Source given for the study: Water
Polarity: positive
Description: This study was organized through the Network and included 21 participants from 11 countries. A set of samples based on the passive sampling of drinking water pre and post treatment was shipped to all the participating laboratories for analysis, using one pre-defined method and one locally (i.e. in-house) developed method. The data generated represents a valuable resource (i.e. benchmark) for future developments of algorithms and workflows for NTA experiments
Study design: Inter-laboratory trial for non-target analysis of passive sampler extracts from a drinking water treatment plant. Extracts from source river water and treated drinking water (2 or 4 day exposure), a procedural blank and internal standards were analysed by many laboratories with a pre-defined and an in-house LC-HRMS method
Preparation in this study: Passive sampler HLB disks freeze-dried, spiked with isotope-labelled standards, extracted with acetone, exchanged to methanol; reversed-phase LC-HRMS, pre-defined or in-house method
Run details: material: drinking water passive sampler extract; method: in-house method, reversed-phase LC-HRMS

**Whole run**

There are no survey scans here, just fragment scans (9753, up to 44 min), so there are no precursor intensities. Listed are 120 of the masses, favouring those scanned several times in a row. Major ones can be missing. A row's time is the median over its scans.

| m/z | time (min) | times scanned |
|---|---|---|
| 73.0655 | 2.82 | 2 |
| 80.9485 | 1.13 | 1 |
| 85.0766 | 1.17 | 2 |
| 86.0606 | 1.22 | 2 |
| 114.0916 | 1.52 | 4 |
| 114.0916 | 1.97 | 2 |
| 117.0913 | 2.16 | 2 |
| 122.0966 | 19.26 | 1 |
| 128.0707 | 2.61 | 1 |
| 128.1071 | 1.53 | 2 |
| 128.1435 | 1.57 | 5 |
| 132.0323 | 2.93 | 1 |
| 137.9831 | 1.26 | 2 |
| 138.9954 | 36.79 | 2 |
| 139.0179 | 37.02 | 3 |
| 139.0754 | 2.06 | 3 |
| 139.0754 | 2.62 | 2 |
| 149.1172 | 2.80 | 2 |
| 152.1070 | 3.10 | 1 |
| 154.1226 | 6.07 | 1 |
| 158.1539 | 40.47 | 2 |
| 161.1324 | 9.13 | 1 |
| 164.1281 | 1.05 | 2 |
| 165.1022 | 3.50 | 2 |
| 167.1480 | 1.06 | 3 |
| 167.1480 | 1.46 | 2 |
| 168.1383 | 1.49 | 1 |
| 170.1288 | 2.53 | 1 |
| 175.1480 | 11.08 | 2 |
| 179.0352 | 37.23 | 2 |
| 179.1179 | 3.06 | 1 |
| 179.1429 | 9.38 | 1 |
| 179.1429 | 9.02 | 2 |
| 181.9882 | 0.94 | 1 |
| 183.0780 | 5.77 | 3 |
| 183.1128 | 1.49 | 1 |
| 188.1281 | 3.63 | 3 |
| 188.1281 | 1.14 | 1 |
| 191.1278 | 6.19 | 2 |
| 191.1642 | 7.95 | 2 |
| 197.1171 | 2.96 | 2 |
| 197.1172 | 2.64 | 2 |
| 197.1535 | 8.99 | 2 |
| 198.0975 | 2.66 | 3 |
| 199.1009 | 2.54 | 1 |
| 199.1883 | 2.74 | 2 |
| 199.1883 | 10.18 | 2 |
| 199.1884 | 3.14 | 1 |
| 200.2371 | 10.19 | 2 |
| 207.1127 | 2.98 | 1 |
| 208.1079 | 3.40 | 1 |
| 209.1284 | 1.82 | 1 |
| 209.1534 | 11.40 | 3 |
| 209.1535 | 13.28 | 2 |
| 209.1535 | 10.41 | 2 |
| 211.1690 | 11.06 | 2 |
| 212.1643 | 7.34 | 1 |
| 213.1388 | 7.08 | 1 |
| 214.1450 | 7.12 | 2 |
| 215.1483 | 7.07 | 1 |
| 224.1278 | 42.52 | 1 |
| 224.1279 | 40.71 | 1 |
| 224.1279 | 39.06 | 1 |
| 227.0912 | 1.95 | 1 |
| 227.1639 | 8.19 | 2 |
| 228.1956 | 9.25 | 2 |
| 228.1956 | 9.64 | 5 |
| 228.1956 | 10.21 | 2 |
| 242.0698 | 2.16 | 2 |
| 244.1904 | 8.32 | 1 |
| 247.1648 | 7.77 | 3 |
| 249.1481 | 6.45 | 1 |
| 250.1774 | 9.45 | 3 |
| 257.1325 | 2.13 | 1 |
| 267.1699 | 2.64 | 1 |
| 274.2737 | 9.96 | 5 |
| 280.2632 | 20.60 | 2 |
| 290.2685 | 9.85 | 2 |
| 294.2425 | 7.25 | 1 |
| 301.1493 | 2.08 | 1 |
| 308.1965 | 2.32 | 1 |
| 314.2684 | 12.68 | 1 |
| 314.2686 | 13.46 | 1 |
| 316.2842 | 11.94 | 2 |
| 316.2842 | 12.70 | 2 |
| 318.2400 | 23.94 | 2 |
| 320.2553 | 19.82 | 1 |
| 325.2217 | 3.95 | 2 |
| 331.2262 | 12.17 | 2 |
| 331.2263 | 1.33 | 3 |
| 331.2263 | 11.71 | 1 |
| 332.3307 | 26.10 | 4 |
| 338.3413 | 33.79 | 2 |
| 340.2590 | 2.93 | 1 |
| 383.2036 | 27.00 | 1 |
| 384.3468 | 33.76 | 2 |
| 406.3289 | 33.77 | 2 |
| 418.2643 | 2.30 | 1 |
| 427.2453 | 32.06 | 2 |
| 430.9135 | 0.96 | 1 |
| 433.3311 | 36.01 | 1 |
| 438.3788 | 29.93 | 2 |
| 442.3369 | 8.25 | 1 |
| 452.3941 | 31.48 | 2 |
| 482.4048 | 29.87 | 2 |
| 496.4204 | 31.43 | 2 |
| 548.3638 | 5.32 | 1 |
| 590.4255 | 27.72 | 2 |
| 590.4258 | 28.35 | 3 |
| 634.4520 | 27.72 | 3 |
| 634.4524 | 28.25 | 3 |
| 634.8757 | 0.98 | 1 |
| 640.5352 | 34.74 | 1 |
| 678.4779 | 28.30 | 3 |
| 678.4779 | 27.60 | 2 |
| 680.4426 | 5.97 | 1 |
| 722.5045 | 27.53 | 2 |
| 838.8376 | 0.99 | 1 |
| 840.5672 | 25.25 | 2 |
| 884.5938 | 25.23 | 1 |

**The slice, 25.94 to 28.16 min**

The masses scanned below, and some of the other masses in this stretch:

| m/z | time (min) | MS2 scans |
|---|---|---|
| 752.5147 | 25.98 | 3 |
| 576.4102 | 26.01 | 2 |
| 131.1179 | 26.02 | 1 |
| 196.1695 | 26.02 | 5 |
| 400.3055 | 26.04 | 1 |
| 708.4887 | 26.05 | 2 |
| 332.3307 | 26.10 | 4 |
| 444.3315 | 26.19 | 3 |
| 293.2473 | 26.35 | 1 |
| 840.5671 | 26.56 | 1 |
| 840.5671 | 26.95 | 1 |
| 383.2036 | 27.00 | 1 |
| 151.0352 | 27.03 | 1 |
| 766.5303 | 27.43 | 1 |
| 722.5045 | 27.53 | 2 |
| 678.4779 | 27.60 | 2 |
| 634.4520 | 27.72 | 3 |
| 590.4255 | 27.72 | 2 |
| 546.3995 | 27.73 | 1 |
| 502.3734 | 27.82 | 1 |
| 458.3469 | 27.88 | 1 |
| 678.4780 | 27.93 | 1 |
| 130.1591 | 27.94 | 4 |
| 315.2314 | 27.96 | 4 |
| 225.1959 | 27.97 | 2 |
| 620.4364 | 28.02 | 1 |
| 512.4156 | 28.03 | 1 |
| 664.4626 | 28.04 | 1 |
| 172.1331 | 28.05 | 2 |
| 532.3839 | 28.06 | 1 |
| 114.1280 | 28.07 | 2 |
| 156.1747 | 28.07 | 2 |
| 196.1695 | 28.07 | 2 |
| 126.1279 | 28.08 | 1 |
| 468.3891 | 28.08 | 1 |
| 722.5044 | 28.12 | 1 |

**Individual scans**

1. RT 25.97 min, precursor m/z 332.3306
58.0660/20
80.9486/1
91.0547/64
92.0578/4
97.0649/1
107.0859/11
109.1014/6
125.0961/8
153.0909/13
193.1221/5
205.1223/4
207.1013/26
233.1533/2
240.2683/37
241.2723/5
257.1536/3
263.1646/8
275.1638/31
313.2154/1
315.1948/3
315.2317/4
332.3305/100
[M]+ of C23H42N; probably Benzyl-dimethyl-tetradecylammonium, CCCCCCCCCCCCCC[N+](C)(C)Cc1ccccc1 or a near isomer. Class: Benzene and substituted derivatives.
Assigned peaks: 58.0660 C3H8N+; 91.0547 C7H7+; 107.0859 C8H11+; 109.1014 C8H13+; 240.2683 C16H34N+; 332.3305 C23H42N+ precursor

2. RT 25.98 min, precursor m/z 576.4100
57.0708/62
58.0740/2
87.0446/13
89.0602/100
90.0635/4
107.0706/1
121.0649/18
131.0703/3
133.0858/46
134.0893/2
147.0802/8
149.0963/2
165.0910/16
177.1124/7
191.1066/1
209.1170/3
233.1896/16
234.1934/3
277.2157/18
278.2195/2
Likely Anapoe-X-114, CC(C)(C)CC(C)(C)c1ccc(OCCOCCOCCOCCOCCOCCOCCOCCO)cc1 (C30H54O9, [M+NH4]+). Class: Benzene and substituted derivatives.
Assigned peaks: 57.0708 C4H9+; 87.0446 C4H7O2+; 89.0602 C4H9O2+; 121.0649 C8H9O+; 133.0858 C6H13O3+; 147.0802 C10H11O+; 165.0910 C10H13O2+; 177.1124 C8H17O4+; 233.1896 C16H25O+; 277.2157 C18H29O2+
Ranked candidates for C30H54O9 [M+NH4]+: Anapoe-X-114, CC(C)(C)CC(C)(C)c1ccc(OCCOCCOCCOCCOCCOCCOCCOCCO)cc1, p=0.72; not listed, p=0.28

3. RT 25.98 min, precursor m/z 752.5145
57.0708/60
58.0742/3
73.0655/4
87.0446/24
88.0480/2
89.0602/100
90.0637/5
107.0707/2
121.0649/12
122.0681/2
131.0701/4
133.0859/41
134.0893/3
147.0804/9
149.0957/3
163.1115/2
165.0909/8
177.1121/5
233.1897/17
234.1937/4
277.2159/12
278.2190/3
Likely CC(C)(C)CC(C)(C)c1ccc(OCCOCCOCCOCCOCCOCCOCCOCCOCCOCCOCCOCCO)cc1 (C38H70O13, [M+NH4]+). Class: Benzene and substituted derivatives.
Assigned peaks: 57.0708 C4H9+; 87.0446 C4H7O2+; 89.0602 C4H9O2+; 121.0649 C8H9O+; 133.0859 C6H13O3+; 147.0804 C10H11O+; 165.0909 C10H13O2+; 177.1121 C8H17O4+; 233.1897 C16H25O+; 277.2159 C18H29O2+
Ranked candidates for C38H70O13 [M+NH4]+: CC(C)(C)CC(C)(C)c1ccc(OCCOCCOCCOCCOCCOCCOCCOCCOCCOCCOCCOCCO)cc1, p=0.75; CCCCCCCCc1ccc(OCCOCCOCCOCCOCCOCCOCCOCCOCCOCCOCCOCCO)cc1, p=0.04; not listed, p=0.21

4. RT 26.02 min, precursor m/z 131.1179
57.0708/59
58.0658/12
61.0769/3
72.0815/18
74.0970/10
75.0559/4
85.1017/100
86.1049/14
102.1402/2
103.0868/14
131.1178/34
C6H15N2O+; most likely C6H14N2O as [M+H]+. No structure assigned.

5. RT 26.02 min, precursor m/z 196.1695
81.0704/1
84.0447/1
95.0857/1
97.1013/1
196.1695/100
C12H22NO+; most likely C12H21NO as [M+H]+. No structure assigned.
Assigned peaks: 81.0704 C6H9+; 84.0447 C4H6NO+; 95.0857 C7H11+; 97.1013 C7H13+; 196.1695 C12H22NO+ precursor
Ranked candidates for C12H21NO [M+H]+: Cornifronin A, CCCCC(C)C=C(C)C=CC(N)=O, p=0.09; 5-[(1-methylcyclohexyl)methyl]pyrrolidin-2-one, CC1(CC2CCC(=O)N2)CCCCC1, p=0.03; not listed, p=0.88

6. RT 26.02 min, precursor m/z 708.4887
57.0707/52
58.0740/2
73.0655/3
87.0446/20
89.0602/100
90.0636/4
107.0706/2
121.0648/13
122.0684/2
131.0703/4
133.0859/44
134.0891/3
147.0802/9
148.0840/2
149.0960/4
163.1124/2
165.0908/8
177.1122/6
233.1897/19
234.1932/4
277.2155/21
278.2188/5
Likely Octoxynol-11, CC(C)(C)CC(C)(C)c1ccc(OCCOCCOCCOCCOCCOCCOCCOCCOCCOCCOCCO)cc1 (C36H66O12, [M+NH4]+). Class: Benzene and substituted derivatives.
Assigned peaks: 57.0707 C4H9+; 87.0446 C4H7O2+; 89.0602 C4H9O2+; 121.0648 C8H9O+; 131.0703 C6H11O3+; 133.0859 C6H13O3+; 147.0802 C10H11O+; 149.0960 C10H13O+; 165.0908 C10H13O2+; 177.1122 C8H17O4+; 233.1897 C16H25O+; 277.2155 C18H29O2+
Ranked candidates for C36H66O12 [M+NH4]+: Octoxynol-11, CC(C)(C)CC(C)(C)c1ccc(OCCOCCOCCOCCOCCOCCOCCOCCOCCOCCOCCO)cc1, p=0.76; CCCCCCCCc1ccc(OCCOCCOCCOCCOCCOCCOCCOCCOCCOCCOCCO)cc1, p=0.03; not listed, p=0.21

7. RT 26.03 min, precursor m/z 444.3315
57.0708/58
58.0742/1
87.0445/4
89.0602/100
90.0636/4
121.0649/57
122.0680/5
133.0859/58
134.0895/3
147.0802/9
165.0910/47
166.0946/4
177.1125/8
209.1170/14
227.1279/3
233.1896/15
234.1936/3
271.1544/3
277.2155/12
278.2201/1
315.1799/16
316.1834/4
Likely CC(C)(C)CC(C)(C)c1ccc(OCCOCCOCCOCCOCCO)cc1 (C24H42O6, [M+NH4]+). Class: Benzene and substituted derivatives.
Assigned peaks: 57.0708 C4H9+; 87.0445 C4H7O2+; 121.0649 C8H9O+; 147.0802 C10H11O+; 165.0910 C10H13O2+; 209.1170 C12H17O3+; 233.1896 C16H25O+; 315.1799 C16H27O6+
Ranked candidates for C24H42O6 [M+NH4]+: CC(C)(C)CC(C)(C)c1ccc(OCCOCCOCCOCCOCCO)cc1, p=0.75; not listed, p=0.25

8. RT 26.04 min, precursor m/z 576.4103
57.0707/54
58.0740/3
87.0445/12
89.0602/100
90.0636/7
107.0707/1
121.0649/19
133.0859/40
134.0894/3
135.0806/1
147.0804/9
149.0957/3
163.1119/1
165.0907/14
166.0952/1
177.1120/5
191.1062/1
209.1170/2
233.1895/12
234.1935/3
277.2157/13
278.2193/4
Likely Anapoe-X-114, CC(C)(C)CC(C)(C)c1ccc(OCCOCCOCCOCCOCCOCCOCCOCCO)cc1 (C30H54O9, [M+NH4]+). Class: Benzene and substituted derivatives.
Assigned peaks: 57.0707 C4H9+; 87.0445 C4H7O2+; 89.0602 C4H9O2+; 121.0649 C8H9O+; 133.0859 C6H13O3+; 147.0804 C10H11O+; 165.0907 C10H13O2+; 177.1120 C8H17O4+; 233.1895 C16H25O+; 277.2157 C18H29O2+
Ranked candidates for C30H54O9 [M+NH4]+: Anapoe-X-114, CC(C)(C)CC(C)(C)c1ccc(OCCOCCOCCOCCOCCOCCOCCOCCO)cc1, p=0.72; not listed, p=0.28

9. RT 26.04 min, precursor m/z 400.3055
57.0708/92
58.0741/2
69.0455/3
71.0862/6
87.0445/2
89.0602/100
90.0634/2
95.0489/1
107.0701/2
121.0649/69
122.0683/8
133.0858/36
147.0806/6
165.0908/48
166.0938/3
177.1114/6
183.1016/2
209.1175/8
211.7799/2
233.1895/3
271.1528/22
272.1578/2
Likely Triton X-45(n=4), CC(C)(C)CC(C)(C)c1ccc(OCCOCCOCCOCCO)cc1 (C22H38O5, [M+NH4]+). Class: Benzene and substituted derivatives.
Assigned peaks: 57.0708 C4H9+; 71.0862 C5H11+; 121.0649 C8H9O+; 147.0806 C10H11O+; 165.0908 C10H13O2+; 209.1175 C12H17O3+
Ranked candidates for C22H38O5 [M+NH4]+: Triton X-45(n=4), CC(C)(C)CC(C)(C)c1ccc(OCCOCCOCCOCCO)cc1, p=0.72; not listed, p=0.28

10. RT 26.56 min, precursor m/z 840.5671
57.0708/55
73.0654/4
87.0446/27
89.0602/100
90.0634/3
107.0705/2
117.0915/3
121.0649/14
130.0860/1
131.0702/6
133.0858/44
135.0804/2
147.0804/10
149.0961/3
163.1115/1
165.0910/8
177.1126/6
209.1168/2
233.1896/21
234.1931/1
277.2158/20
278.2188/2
[M+NH4]+ of C42H78O15; a weak lead is Triton X-100.14, CC(C)(C)CC(C)(C)c1ccc(OCCOCCOCCOCCOCCOCCOCCOCCOCCOCCOCCOCCOCCOCCO)cc1 or something close to it. Class: Benzene and substituted derivatives.
Assigned peaks: 57.0708 C4H9+; 87.0446 C4H7O2+; 89.0602 C4H9O2+; 121.0649 C8H9O+; 131.0702 C6H11O3+; 133.0858 C6H13O3+; 147.0804 C10H11O+; 165.0910 C10H13O2+; 177.1126 C8H17O4+; 233.1896 C16H25O+; 277.2158 C18H29O2+
Ranked candidates for C42H78O15 [M+NH4]+: Triton X-100.14, CC(C)(C)CC(C)(C)c1ccc(OCCOCCOCCOCCOCCOCCOCCOCCOCCOCCOCCOCCOCCOCCO)cc1, p=0.45; CCCCCCCCc1ccc(OCCOCCOCCOCCOCCOCCOCCOCCOCCOCCOCCOCCOCCOCCO)cc1, p=0.03; not listed, p=0.52

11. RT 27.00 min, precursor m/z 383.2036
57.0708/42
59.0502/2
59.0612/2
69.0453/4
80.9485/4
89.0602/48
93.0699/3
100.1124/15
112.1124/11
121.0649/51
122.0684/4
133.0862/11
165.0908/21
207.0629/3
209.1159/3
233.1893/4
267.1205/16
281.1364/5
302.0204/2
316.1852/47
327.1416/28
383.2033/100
C18H32NaO7+; most likely C18H32O7 as [M+Na]+. No structure assigned.
Assigned peaks: 57.0708 C4H9+; 89.0602 C4H9O2+; 93.0699 C7H9+; 121.0649 C8H9O+; 133.0862 C6H13O3+; 165.0908 C10H13O2+; 207.0629 C9H12NaO4+; 233.1893 C16H25O+; 267.1205 C12H20NaO5+; 281.1364 C13H22NaO5+; 327.1416 C14H24NaO7+; 383.2033 C18H32NaO7+ precursor
Ranked candidates for C18H32O7 [M+Na]+: Tributyl citrate, CCCCOC(=O)CC(O)(CC(=O)OCCCC)C(=O)OCCCC, p=0.36; tris(2-methylpropyl) 2-hydroxypropane-1,2,3-tricarboxylate, CC(C)COC(=O)CC(O)(CC(=O)OCC(C)C)C(=O)OCC(C)C, p=0.17; not listed, p=0.47

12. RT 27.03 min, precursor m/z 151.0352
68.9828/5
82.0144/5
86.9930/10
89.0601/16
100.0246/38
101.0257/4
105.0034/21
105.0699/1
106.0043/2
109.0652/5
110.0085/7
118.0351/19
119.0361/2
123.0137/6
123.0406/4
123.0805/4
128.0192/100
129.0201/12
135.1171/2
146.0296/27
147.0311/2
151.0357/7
Probably not a sample metabolite as such: magnesium adduct ion, MgC5H7N2O2+.

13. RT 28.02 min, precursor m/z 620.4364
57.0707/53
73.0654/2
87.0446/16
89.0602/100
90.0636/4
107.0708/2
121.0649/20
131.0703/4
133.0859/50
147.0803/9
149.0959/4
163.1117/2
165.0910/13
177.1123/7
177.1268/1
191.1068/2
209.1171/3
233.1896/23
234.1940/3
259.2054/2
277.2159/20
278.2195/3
C32H62NO10+; most likely C32H58O10 as [M+NH4]+. No structure assigned.
Assigned peaks: 57.0707 C4H9+; 87.0446 C4H7O2+; 89.0602 C4H9O2+; 121.0649 C8H9O+; 133.0859 C6H13O3+; 147.0803 C10H11O+; 165.0910 C10H13O2+; 177.1123 C8H17O4+; 233.1896 C16H25O+; 277.2159 C18H29O2+
Ranked candidates for C32H58O10 [M+NH4]+: Igepal CA, CC(C)(C)CC(C)(C)c1ccc(OCCOCCOCCOCCOCCOCCOCCOCCOCCO)cc1, p=0.48; CCCCCCCCc1ccc(OCCOCCOCCOCCOCCOCCOCCOCCOCCO)cc1, p=0.10; not listed, p=0.42

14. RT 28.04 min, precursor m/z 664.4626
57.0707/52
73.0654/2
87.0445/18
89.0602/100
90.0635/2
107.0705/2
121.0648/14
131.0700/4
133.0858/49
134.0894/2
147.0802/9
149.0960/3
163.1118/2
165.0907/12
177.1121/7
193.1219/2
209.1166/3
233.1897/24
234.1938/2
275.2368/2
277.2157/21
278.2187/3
C34H66NO11+; most likely C34H62O11 as [M+NH4]+. No structure assigned.
Assigned peaks: 57.0707 C4H9+; 87.0445 C4H7O2+; 89.0602 C4H9O2+; 121.0648 C8H9O+; 131.0700 C6H11O3+; 133.0858 C6H13O3+; 147.0802 C10H11O+; 165.0907 C10H13O2+; 177.1121 C8H17O4+; 233.1897 C16H25O+; 277.2157 C18H29O2+
Ranked candidates for C34H62O11 [M+NH4]+: Oxtoxynol-10, CC(C)(C)CC(C)(C)c1ccc(OCCOCCOCCOCCOCCOCCOCCOCCOCCOCCO)cc1, p=0.48; CCCCCCCCc1ccc(OCCOCCOCCOCCOCCOCCOCCOCCOCCOCCO)cc1, p=0.10; not listed, p=0.42

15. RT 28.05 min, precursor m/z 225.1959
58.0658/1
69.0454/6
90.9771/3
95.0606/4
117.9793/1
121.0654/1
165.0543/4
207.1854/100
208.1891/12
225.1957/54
C13H25N2O+; most likely C13H24N2O as [M+H]+. No structure assigned.
Assigned peaks: 69.0454 C3H5N2+; 95.0606 C5H7N2+; 207.1854 C13H23N2+; 225.1957 C13H25N2O+ precursor
Ranked candidates for C13H24N2O [M+H]+: 1-(1H-imidazol-2-yl)decan-1-ol, CCCCCCCCCC(O)c1ncc[nH]1, p=0.36; 1-(1H-imidazol-2-yl)decan-2-ol, CCCCCCCCC(O)Cc1ncc[nH]1, p=0.12; CCCCCCCCCC(O)c1cnc[nH]1 (in silico), p=0.04; not listed, p=0.48

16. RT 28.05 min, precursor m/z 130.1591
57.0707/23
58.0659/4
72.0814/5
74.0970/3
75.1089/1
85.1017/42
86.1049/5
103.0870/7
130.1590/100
Ion formula C8H20N+; adduct and structure open. Class: Organonitrogen compounds. May be an in-source fragment.
Assigned peaks: 57.0707 C4H9+; 58.0659 C3H8N+; 72.0814 C4H10N+; 74.0970 C4H12N+; 85.1017 C6H13+; 130.1590 C8H20N+ precursor

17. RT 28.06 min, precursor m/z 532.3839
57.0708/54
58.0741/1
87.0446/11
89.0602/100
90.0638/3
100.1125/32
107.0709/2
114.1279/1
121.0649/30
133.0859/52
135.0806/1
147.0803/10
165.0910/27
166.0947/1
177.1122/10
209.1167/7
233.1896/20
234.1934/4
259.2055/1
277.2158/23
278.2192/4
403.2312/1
Ion formula C28H54NO8+; adduct and structure open. Class: Benzene and substituted derivatives.
Assigned peaks: 57.0708 C4H9+; 87.0446 C4H7O2+; 121.0649 C8H9O+; 147.0803 C10H11O+; 165.0910 C10H13O2+; 209.1167 C12H17O3+; 233.1896 C16H25O+; 277.2158 C18H29O2+

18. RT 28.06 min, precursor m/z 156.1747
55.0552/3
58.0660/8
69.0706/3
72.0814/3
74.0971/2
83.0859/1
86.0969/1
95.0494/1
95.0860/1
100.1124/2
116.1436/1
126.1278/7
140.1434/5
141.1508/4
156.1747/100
Ion formula C10H22N+; adduct and structure open.
Assigned peaks: 55.0552 C4H7+; 58.0660 C3H8N+; 69.0706 C5H9+; 72.0814 C4H10N+; 74.0971 C4H12N+; 83.0859 C6H11+; 86.0969 C5H12N+; 100.1124 C6H14N+; 116.1436 C7H18N+; 126.1278 C8H16N+; 140.1434 C9H18N+; 156.1747 C10H22N+ precursor
Ranked candidates for C10H22N [M]+: 1,1,4,4-tetramethylazepan-1-ium, CC1(C)CCC[N+](C)(C)CC1, p=0.10; 1,1,2,2,3,3-hexamethylpyrrolidin-1-ium, CC1(C)CC[N+](C)(C)C1(C)C, p=0.04; not listed, p=0.86

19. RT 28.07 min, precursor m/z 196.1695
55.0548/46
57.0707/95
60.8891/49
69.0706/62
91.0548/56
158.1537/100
Ion formula C12H22NO+; adduct and structure open.
Assigned peaks: 55.0548 C4H7+; 57.0707 C4H9+; 69.0706 C5H9+; 91.0548 C7H7+; 158.1537 C9H20NO+
Ranked candidates for C12H21NO [M+H]+: N-prop-2-ynylnonanamide, C#CCNC(=O)CCCCCCCC, p=0.16; not listed, p=0.84

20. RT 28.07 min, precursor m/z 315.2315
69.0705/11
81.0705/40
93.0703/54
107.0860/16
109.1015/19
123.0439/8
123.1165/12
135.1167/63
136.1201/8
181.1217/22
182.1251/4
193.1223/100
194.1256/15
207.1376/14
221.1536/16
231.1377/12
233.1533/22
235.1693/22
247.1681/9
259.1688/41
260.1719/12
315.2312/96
C21H31O2+; most likely C21H30O2 as [M+H]+. No structure assigned.
Assigned peaks: 69.0705 C5H9+; 81.0705 C6H9+; 93.0703 C7H9+; 107.0860 C8H11+; 109.1015 C8H13+; 123.0439 C7H7O2+; 123.1165 C9H15+; 135.1167 C10H15+; 181.1217 C11H17O2+; 193.1223 C12H17O2+; 207.1376 C13H19O2+; 221.1536 C14H21O2+; 231.1377 C15H19O2+; 233.1533 C15H21O2+; 235.1693 C15H23O2+; 259.1688 C17H23O2+; 315.2312 C21H31O2+ precursor
Ranked candidates for C21H30O2 [M+H]+: delta9-Tetrahydrocannabinol, CCCCCc1cc(O)c2c(c1)OC(C)(C)C1CCC(C)=CC21, p=0.21; Cannabidiol, C=C(C)C1CCC(C)=CC1c1c(O)cc(CCCCC)cc1O, p=0.19; Isotetrahydrocannabinol, C=C(C)C1CCC2(C)CC1c1c(O)cc(CCCCC)cc1O2, p=0.04; C=C(C)C1CCC=C(C)C1c1c(O)cc(CCCCC)cc1O, p=0.04; CC=CC1CCC(C)=CC1c1c(O)cc(CCCCC)cc1O, p=0.04; not listed, p=0.48

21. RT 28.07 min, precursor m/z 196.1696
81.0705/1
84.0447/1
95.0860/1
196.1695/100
Ion formula C12H22NO+; adduct and structure open.
Assigned peaks: 81.0705 C6H9+; 84.0447 C4H6NO+; 95.0860 C7H11+; 196.1695 C12H22NO+ precursor

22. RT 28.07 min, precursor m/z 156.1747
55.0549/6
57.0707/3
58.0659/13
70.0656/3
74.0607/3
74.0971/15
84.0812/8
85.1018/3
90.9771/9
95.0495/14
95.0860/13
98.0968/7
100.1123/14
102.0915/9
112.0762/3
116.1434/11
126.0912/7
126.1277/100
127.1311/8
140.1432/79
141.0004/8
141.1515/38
Ion formula C10H22N+; adduct and structure open.
Assigned peaks: 55.0549 C4H7+; 58.0659 C3H8N+; 74.0971 C4H12N+; 84.0812 C5H10N+; 98.0968 C6H12N+; 100.1123 C6H14N+; 116.1434 C7H18N+; 126.1277 C8H16N+; 140.1432 C9H18N+

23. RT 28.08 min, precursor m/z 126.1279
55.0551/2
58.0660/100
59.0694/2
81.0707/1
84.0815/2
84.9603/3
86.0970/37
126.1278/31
Ion formula C8H16N+; adduct and structure open. May be an in-source fragment.
Assigned peaks: 58.0660 C3H8N+; 86.0970 C5H12N+; 126.1278 C8H16N+ precursor

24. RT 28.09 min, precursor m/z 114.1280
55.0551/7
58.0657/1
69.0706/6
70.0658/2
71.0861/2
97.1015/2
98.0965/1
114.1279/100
C7H16N+; most likely C7H15N as [M+H]+. No structure assigned.
Assigned peaks: 55.0551 C4H7+; 58.0657 C3H8N+; 69.0706 C5H9+; 70.0658 C4H8N+; 71.0861 C5H11+; 97.1015 C7H13+; 98.0965 C6H12N+; 114.1279 C7H16N+ precursor
Ranked candidates for C7H15N [M+H]+: Azocane, C1CCCNCCC1, p=0.10; 2,6-Dimethylpiperidine, CC1CCCC(C)N1, p=0.04; hept-6-en-1-amine, C=CCCCCCN, p=0.03; N-ethenyl-3-methylbutan-1-amine, C=CNCCC(C)C, p=0.03; not listed, p=0.80

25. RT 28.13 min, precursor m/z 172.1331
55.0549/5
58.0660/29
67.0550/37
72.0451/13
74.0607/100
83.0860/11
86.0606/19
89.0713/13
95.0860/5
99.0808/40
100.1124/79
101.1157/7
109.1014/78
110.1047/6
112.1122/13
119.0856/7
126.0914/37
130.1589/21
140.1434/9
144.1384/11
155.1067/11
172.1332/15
Ion formula C9H18NO2+; adduct and structure open.
Assigned peaks: 55.0549 C4H7+; 67.0550 C5H7+; 83.0860 C6H11+; 95.0860 C7H11+; 99.0808 C6H11O+; 109.1014 C8H13+; 119.0856 C9H11+; 155.1067 C9H15O2+; 172.1332 C9H18NO2+ precursor

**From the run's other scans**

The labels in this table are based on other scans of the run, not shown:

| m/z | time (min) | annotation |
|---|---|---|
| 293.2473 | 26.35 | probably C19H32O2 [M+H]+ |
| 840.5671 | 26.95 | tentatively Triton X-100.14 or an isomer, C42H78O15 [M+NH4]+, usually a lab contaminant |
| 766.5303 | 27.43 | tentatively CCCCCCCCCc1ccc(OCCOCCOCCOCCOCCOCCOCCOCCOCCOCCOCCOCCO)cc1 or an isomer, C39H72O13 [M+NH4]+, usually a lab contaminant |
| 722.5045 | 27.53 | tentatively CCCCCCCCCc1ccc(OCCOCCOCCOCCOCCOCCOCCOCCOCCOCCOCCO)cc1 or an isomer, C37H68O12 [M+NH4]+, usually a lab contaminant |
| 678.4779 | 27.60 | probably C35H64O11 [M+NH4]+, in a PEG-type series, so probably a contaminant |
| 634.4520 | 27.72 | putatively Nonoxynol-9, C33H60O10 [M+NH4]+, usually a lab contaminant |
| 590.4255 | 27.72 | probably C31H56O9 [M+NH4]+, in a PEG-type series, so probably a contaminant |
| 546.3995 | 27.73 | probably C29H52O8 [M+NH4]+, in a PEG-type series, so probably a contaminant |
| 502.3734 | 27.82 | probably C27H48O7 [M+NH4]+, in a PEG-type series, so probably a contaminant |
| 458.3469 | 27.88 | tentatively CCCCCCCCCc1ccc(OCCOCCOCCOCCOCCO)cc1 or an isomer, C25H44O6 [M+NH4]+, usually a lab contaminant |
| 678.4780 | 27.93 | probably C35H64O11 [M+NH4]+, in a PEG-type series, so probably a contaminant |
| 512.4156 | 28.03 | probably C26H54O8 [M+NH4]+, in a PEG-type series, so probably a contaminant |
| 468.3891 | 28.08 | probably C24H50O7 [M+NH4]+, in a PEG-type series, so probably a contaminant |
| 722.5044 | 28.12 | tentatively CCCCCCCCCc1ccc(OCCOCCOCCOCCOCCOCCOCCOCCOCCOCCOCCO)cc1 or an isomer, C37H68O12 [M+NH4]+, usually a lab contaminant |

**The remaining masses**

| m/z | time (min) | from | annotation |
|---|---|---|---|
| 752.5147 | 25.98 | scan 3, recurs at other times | likely CC(C)(C)CC(C)(C)c1ccc(OCCOCCOCCOCCOCCOCCOCCOCCOCCOCCOCCOCCO)cc1, C38H70O13 [M+NH4]+, usually a lab contaminant (perhaps background, or a peak's tail) |
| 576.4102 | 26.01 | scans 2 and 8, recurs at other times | likely Anapoe-X-114, C30H54O9 [M+NH4]+, usually a lab contaminant (perhaps background, or a peak's tail) |
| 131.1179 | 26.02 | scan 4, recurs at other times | probably C6H14N2O [M+H]+ (perhaps background, or a peak's tail) |
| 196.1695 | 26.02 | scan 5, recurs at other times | probably C12H21NO [M+H]+ (perhaps background, or a peak's tail) |
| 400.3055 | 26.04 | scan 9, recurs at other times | likely Triton X-45(n=4), C22H38O5 [M+NH4]+, usually a lab contaminant (perhaps background, or a peak's tail) |
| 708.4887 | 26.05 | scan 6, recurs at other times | likely Octoxynol-11, C36H66O12 [M+NH4]+, usually a lab contaminant (perhaps background, or a peak's tail) |
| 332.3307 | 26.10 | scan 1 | likely Benzyl-dimethyl-tetradecylammonium or an isomer, C23H42N [M]+, usually a lab contaminant |
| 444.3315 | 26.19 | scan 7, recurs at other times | likely CC(C)(C)CC(C)(C)c1ccc(OCCOCCOCCOCCOCCO)cc1, C24H42O6 [M+NH4]+, usually a lab contaminant (perhaps background, or a peak's tail) |
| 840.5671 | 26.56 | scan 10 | tentatively Triton X-100.14 or an isomer, C42H78O15 [M+NH4]+, usually a lab contaminant |
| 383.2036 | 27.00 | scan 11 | probably C18H32O7 [M+Na]+ |
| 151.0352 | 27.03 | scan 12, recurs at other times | probably a magnesium adduct ion (perhaps background, or a peak's tail) |
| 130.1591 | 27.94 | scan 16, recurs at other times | C8H20N+ (perhaps background, or a peak's tail) |
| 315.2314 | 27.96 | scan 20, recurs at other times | probably C21H30O2 [M+H]+ (perhaps background, or a peak's tail) |
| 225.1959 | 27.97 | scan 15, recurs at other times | probably C13H24N2O [M+H]+ (perhaps background, or a peak's tail) |
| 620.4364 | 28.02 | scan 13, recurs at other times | probably C32H58O10 [M+NH4]+ (perhaps background, or a peak's tail) |
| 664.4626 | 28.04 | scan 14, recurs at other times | probably C34H62O11 [M+NH4]+ (perhaps background, or a peak's tail) |
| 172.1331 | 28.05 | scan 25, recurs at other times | C9H18NO2+ (perhaps background, or a peak's tail) |
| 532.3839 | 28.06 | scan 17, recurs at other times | C28H54NO8+ (perhaps background, or a peak's tail) |
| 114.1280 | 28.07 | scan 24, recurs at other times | probably C7H15N [M+H]+ (perhaps background, or a peak's tail) |
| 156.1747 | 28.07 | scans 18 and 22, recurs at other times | C10H22N+ (perhaps background, or a peak's tail) |
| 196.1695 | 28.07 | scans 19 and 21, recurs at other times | C12H22NO+ (perhaps background, or a peak's tail) |
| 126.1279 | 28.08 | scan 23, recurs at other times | probably C8H16N+ (perhaps background, or a peak's tail) |